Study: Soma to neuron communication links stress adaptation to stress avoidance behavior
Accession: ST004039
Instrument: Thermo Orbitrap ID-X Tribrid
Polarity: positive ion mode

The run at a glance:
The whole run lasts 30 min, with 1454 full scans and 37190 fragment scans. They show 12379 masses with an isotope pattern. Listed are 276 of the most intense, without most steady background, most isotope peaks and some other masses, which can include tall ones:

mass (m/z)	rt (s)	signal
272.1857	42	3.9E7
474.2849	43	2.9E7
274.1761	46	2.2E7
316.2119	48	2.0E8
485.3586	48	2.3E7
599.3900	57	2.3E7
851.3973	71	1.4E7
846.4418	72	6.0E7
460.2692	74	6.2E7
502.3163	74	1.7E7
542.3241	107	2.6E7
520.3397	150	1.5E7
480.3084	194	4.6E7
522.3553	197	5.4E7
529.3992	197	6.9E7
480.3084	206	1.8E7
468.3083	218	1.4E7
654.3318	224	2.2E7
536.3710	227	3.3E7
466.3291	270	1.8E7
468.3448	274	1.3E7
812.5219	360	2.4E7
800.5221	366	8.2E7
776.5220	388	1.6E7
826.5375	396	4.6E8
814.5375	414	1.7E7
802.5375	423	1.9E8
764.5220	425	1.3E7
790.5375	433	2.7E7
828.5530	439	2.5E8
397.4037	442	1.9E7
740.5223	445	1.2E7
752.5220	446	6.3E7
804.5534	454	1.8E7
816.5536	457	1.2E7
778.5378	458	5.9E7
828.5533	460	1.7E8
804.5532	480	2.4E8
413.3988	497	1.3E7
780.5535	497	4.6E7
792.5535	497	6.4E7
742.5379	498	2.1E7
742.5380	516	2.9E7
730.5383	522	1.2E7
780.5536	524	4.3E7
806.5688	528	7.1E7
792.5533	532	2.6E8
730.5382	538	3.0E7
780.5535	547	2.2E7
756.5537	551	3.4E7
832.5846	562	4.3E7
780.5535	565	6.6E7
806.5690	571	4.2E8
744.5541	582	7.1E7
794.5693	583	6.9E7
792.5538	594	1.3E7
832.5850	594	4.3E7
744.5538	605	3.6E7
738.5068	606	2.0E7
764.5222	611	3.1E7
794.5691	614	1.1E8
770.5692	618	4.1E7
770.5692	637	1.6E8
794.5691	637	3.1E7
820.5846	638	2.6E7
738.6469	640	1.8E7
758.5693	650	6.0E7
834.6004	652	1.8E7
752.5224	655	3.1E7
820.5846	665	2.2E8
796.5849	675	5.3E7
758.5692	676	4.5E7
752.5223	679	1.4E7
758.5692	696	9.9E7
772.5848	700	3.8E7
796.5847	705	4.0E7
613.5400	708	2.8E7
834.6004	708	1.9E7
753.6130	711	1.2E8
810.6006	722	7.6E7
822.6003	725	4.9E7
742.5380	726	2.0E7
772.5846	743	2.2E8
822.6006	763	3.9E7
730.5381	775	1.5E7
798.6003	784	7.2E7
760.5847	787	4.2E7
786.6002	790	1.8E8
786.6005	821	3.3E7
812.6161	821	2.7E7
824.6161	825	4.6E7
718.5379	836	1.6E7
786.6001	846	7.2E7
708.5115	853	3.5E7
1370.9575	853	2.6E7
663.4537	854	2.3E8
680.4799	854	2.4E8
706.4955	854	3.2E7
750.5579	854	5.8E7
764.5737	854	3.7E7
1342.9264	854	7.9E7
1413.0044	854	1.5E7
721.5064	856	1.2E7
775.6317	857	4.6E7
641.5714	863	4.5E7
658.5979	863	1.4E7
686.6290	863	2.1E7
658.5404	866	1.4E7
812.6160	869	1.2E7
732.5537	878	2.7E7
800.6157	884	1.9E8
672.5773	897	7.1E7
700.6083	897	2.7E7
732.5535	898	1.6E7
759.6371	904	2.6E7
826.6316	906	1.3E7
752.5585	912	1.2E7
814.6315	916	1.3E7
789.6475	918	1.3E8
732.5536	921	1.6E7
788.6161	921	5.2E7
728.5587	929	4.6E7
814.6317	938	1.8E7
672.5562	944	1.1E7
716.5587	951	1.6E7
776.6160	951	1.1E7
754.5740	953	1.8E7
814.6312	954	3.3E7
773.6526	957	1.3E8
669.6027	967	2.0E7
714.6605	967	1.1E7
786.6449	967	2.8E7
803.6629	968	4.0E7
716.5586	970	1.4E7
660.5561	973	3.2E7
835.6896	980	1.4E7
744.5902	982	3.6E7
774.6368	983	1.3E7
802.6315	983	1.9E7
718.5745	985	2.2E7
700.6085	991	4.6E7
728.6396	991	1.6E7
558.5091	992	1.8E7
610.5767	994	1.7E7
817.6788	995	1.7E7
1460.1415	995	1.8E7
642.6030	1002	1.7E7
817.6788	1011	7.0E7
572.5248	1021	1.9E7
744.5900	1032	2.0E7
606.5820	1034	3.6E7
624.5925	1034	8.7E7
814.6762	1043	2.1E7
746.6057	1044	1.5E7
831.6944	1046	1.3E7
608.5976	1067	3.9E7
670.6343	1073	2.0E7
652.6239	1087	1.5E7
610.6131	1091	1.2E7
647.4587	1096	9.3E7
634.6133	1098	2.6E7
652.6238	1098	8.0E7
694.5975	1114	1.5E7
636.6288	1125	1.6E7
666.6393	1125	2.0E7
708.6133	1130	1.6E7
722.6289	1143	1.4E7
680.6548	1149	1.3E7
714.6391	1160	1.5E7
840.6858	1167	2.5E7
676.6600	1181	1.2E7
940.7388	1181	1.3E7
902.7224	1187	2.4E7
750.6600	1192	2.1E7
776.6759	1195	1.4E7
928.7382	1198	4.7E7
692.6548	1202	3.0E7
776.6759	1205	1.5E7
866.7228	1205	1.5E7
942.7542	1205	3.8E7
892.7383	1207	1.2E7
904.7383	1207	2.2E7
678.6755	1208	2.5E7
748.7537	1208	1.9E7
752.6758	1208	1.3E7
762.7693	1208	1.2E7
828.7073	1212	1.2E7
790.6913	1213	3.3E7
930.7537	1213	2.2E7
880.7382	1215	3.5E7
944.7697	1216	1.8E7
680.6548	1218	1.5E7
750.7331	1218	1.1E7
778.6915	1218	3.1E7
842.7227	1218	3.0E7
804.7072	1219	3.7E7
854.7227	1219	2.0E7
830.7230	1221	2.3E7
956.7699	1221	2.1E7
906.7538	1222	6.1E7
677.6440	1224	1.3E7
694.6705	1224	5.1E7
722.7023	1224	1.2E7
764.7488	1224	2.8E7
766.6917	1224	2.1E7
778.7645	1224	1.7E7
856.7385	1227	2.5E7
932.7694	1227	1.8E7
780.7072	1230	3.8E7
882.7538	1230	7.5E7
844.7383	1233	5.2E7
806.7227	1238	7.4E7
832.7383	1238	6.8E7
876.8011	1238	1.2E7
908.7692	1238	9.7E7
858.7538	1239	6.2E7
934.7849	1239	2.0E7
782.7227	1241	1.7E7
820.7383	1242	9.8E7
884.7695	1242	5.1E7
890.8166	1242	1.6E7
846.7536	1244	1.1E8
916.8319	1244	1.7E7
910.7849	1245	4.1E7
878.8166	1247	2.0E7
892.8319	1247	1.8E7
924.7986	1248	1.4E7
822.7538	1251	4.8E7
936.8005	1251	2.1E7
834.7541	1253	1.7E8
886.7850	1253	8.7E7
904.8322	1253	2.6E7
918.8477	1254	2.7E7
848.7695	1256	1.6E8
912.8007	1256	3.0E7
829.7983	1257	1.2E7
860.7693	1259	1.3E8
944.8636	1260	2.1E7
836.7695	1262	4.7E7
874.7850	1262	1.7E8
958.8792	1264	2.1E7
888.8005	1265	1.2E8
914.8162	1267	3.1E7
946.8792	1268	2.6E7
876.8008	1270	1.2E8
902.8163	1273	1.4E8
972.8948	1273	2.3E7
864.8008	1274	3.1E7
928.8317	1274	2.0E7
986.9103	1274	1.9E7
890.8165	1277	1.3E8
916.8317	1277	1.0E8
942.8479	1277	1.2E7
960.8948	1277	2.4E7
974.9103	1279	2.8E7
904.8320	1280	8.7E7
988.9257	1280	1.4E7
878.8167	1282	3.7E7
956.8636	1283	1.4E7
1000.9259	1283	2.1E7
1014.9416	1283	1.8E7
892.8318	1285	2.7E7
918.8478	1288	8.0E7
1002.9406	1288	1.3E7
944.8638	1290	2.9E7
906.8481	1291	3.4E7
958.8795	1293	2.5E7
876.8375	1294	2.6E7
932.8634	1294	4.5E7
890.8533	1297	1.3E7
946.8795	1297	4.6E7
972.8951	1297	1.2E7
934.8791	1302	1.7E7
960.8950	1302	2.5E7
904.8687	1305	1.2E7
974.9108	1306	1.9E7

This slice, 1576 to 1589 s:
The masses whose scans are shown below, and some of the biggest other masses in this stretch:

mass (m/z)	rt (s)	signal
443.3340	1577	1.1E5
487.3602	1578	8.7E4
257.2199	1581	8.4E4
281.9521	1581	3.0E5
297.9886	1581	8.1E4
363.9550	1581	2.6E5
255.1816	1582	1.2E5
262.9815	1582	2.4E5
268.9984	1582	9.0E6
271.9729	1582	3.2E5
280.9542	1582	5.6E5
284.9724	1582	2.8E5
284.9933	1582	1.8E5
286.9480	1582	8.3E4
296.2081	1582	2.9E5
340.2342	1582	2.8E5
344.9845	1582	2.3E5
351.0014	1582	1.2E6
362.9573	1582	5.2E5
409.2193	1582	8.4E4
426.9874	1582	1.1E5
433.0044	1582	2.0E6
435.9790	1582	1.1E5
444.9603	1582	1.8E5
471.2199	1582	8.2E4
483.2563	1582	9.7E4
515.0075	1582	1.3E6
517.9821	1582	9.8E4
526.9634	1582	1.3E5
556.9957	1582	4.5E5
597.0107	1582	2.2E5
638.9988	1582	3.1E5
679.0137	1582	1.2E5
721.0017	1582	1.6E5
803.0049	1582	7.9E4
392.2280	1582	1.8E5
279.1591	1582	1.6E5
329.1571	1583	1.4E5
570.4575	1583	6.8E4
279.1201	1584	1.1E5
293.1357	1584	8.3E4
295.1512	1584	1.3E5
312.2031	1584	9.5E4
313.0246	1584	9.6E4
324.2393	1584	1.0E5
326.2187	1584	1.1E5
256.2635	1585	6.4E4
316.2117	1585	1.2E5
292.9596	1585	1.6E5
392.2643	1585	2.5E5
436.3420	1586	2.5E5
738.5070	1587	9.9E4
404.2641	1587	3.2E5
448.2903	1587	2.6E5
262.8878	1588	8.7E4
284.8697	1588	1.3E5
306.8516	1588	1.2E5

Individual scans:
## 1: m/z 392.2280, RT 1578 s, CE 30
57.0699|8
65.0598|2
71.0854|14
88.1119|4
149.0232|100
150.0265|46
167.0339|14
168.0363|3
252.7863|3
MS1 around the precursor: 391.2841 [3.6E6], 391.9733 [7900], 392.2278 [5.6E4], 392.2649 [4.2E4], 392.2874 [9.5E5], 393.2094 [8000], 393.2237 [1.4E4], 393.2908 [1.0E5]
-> Best ion formula, uncertain: C18H34NO8+. This spectrum alone may not be enough to confirm it. The spectrum may be mixed.
Peak formulas, by exact mass:
- 57.0699: C4H9+
- 71.0854: C5H11+
- 149.0232: C8H5O3+
- 167.0339: C8H7O4+

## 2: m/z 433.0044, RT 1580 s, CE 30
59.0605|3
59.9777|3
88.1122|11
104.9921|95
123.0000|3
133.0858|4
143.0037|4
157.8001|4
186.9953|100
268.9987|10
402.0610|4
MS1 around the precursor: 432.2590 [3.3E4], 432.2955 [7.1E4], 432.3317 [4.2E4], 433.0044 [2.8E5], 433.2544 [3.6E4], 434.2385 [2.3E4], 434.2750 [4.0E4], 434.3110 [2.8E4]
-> Reads as salt cluster ion (C10H15O10Na6+).

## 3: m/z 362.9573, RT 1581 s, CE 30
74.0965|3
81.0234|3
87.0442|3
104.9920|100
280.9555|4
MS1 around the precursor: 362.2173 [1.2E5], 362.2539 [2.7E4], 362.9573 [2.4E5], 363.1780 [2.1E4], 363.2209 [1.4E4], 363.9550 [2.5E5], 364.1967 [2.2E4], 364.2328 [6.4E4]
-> Reads as salt cluster ion (C2H11O9Na8+).

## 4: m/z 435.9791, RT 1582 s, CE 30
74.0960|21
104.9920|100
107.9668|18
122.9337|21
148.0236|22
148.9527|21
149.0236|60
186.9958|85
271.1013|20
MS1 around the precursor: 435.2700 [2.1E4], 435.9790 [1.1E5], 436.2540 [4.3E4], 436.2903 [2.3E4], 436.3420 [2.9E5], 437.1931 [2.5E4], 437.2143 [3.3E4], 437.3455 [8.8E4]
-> Reads as salt cluster ion (C8H12NO11Na6+). The spectrum may be mixed.

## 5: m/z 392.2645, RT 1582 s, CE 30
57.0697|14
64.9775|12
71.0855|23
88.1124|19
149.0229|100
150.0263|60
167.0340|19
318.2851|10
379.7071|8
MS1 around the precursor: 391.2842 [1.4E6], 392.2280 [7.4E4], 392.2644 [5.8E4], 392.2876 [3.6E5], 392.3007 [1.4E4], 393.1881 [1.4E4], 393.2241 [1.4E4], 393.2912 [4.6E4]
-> Small ions: 88.1124 C5H14N+, 71.0855 C5H11+, 57.0697 C4H9+. The spectrum may be mixed.

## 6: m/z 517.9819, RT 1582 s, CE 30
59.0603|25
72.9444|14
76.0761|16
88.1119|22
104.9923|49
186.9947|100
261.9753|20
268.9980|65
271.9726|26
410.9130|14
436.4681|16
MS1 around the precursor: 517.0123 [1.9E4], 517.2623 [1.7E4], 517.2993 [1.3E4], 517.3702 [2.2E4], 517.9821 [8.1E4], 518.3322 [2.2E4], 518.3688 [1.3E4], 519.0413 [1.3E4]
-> Reads as salt cluster ion (C10H15NO13Na7+). The spectrum may be mixed.

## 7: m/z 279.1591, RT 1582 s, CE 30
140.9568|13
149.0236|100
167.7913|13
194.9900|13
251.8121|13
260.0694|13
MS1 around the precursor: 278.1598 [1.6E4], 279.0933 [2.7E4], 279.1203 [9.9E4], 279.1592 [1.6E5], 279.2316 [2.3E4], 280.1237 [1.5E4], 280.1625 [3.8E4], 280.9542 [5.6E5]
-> Best ion formula, uncertain: C16H23O4+. The spectrum may be mixed.
Candidates for C16H22O4 [M+H]+, with the chance of each:
- Diisobutyl phthalate, CC(C)COC(=O)c1ccccc1C(=O)OCC(C)C, p=0.13
- Octyl hydrogen phthalate, CCCCCCCCOC(=O)c1ccccc1C(=O)O, p=0.04
- Dibutyl phthalate, CCCCOC(=O)c1ccccc1C(=O)OCCCC, p=0.04
- not listed, p=0.79
Peak formulas, by exact mass:
- 149.0236: C8H5O3+

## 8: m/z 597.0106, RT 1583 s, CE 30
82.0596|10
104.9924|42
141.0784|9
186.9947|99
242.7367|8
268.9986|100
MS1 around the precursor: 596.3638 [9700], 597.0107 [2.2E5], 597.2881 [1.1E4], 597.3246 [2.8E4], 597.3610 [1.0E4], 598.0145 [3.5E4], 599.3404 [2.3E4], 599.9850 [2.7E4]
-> Reads as salt cluster ion (C14H21O14Na8+).

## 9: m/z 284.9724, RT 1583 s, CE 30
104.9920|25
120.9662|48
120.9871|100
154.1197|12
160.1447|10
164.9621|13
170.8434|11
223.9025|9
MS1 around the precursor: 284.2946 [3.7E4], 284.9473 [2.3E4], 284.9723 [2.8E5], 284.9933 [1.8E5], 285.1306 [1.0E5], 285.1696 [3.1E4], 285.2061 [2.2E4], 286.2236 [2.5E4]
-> Reads as inorganic or metal-containing ion. The spectrum may be mixed.

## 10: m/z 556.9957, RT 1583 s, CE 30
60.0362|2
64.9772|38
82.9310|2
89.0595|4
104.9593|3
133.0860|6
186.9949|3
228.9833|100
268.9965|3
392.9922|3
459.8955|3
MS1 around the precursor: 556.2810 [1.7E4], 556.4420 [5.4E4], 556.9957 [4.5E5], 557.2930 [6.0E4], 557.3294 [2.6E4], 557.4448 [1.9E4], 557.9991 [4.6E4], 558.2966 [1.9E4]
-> Reads as inorganic or metal-containing ion.

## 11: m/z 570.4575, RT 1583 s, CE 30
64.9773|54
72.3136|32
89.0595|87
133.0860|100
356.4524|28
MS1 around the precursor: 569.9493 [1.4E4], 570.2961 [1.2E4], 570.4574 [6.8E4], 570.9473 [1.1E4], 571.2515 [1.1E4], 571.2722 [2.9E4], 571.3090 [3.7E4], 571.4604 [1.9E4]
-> Ion C29H64NO9+, likely [M+NH4]+ of C29H60O9; structure open. Class: Organooxygen compounds. A better scan would help confirm this.
Candidates for C29H60O9 [M+NH4]+, with the chance of each:
- CCCCCCCCCCCCCOCCOCCOCCOCCOCCOCCOCCOCCO, p=0.29
- CC(C)CCCCCCCCCCOCCOCCOCCOCCOCCOCCOCCOCCO, p=0.04
- CCCCCCCCCCCCOCC(C)OCCOCCOCCOCCOCCOCCOCCO, p=0.03
- not listed, p=0.64
Peak formulas, by exact mass:
- 89.0595: C4H9O2+
- 133.0860: C6H13O3+

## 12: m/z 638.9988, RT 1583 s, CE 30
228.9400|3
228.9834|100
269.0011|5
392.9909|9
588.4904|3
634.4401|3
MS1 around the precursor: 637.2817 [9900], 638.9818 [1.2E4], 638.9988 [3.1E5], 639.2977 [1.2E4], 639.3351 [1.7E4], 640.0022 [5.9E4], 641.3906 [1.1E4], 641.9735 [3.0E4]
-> Reads as inorganic or metal-containing ion. A better scan would help confirm this.

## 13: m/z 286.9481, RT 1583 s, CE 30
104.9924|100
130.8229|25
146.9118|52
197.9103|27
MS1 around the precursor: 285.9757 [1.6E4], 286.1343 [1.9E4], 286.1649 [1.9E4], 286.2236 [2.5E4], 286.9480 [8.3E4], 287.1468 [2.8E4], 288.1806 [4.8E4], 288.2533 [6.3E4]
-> Reads as inorganic or metal-containing ion. The spectrum may be mixed.

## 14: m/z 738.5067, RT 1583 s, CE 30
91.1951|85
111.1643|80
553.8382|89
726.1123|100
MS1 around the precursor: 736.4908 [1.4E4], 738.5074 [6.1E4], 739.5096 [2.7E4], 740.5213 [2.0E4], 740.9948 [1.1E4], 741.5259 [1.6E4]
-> Best ion formula, uncertain: C41H73NO8P+. A better scan would help confirm this. Some main peaks are unassigned, so the spectrum may be mixed.

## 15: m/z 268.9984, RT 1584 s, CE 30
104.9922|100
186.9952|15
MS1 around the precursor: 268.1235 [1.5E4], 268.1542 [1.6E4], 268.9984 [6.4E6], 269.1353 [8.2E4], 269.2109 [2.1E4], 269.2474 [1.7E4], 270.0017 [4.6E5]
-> Reads as salt cluster ion (C6H9O6Na4+).

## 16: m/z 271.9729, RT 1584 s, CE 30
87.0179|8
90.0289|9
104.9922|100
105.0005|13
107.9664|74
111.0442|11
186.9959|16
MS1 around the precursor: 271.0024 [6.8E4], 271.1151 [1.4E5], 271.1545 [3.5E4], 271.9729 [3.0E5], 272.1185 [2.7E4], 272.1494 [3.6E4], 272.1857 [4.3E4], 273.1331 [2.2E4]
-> Reads as salt cluster ion (C4H6NO7Na4+).

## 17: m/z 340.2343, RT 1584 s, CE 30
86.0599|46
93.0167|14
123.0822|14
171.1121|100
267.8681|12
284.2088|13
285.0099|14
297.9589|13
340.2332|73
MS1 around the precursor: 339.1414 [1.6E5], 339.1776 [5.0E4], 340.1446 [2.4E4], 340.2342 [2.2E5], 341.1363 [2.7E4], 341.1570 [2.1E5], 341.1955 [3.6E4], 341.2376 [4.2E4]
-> Small ions: 171.1121 C8H15N2O2+, 86.0599 C4H8NO+. Ranked ion formulas (unconfirmed): C16H30N5O3+, score 0.40.

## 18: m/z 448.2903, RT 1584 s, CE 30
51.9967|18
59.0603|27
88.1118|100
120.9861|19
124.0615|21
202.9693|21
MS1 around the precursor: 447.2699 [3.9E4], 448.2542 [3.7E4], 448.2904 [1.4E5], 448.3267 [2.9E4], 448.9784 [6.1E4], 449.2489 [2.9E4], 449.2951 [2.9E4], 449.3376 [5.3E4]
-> Composition C22H42NO8+; not identified further. A better scan would help confirm this. The spectrum may be mixed.

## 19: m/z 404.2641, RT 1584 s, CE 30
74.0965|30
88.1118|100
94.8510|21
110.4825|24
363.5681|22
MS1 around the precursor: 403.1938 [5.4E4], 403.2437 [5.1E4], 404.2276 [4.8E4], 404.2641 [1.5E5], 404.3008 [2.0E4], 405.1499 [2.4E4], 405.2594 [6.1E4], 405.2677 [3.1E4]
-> Best ion formula, uncertain: C20H38NO7+. Another ion of the same compound would help confirm this.
Peak formulas, by exact mass:
- 74.0965: C4H12N+
- 88.1118: C5H14N+

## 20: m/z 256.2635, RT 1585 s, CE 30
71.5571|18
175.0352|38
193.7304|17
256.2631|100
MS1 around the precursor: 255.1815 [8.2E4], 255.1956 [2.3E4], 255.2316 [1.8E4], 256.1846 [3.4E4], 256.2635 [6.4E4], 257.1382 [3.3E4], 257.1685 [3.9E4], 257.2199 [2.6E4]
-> Best ion formula, uncertain: C16H34NO+. May be an in-source fragment. The spectrum may be mixed.

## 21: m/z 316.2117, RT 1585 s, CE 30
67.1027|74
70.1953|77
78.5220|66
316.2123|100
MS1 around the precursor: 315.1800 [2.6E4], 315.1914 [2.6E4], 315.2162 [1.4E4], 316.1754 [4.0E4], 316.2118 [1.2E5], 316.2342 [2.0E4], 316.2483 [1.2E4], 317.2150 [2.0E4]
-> Composition C16H30NO5+; not identified further. A better scan would help confirm this. Some main peaks are unassigned, so the spectrum may be mixed.

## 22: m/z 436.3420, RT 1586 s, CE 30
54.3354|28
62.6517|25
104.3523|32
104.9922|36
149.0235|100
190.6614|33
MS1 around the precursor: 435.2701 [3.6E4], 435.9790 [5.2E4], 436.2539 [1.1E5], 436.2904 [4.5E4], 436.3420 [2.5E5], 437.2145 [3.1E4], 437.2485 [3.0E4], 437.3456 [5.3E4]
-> Composition C26H46NO4+; not identified further. A better scan would help confirm this. Some main peaks are unassigned, so the spectrum may be mixed.

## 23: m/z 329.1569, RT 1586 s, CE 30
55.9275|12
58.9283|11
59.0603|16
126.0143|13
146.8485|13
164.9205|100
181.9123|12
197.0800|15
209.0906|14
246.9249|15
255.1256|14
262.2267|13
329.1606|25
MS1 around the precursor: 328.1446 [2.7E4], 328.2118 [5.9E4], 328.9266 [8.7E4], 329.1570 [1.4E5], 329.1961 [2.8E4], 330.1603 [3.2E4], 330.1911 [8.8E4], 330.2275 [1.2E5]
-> Best ion formula, uncertain: C14H26NaO7+. Another ion of the same compound would help confirm this. Some main peaks are unassigned, so the spectrum may be mixed. The spectrum may be mixed.

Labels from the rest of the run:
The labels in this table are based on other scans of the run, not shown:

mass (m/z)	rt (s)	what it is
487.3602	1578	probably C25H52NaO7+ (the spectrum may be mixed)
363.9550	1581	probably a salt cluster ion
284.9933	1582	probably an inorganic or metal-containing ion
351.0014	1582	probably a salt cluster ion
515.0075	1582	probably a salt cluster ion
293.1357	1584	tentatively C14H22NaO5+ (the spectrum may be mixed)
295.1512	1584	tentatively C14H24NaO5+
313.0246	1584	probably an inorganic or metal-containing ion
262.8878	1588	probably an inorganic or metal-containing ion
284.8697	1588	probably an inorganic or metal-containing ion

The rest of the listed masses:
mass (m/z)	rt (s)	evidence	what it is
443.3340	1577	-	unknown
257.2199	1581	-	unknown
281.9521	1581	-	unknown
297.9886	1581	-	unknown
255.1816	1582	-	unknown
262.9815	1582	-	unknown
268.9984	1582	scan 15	probably a salt cluster ion
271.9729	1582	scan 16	probably a salt cluster ion
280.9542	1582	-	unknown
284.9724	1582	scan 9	probably an inorganic or metal-containing ion
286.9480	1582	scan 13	probably an inorganic or metal-containing ion
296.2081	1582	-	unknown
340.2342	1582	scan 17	unknown
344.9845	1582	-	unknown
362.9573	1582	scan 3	probably a salt cluster ion
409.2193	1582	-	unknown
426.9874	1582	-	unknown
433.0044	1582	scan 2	probably a salt cluster ion
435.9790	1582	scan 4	probably a salt cluster ion
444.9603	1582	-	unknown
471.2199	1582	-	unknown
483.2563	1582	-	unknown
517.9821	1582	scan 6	probably a salt cluster ion
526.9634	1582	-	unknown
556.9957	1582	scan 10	probably an inorganic or metal-containing ion
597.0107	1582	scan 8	probably a salt cluster ion
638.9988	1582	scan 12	probably an inorganic or metal-containing ion
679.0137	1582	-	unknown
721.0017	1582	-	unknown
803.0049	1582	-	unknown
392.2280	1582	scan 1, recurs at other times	tentatively C18H34NO8+ (the spectrum may be mixed) (perhaps background, or a peak's tail)
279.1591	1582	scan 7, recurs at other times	tentatively C16H23O4+ (the spectrum may be mixed) (perhaps background, or a peak's tail)
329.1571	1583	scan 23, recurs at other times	tentatively C14H26NaO7+ (the spectrum may be mixed) (perhaps background, or a peak's tail)
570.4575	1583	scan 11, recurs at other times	probably C29H60O9 [M+NH4]+ (perhaps background, or a peak's tail)
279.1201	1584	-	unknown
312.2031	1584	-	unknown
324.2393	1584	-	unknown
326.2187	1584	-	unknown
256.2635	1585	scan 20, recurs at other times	tentatively C16H34NO+ (the spectrum may be mixed) (perhaps background, or a peak's tail)
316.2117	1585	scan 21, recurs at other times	probably C16H30NO5+ (the spectrum may be mixed) (perhaps background, or a peak's tail)
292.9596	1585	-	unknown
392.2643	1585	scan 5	unknown
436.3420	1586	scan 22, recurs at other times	probably C26H46NO4+ (the spectrum may be mixed) (perhaps background, or a peak's tail)
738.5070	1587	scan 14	tentatively C41H73NO8P+ (the spectrum may be mixed)
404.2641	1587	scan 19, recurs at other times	tentatively C20H38NO7+ (perhaps background, or a peak's tail)
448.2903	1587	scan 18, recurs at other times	probably C22H42NO8+ (the spectrum may be mixed) (perhaps background, or a peak's tail)
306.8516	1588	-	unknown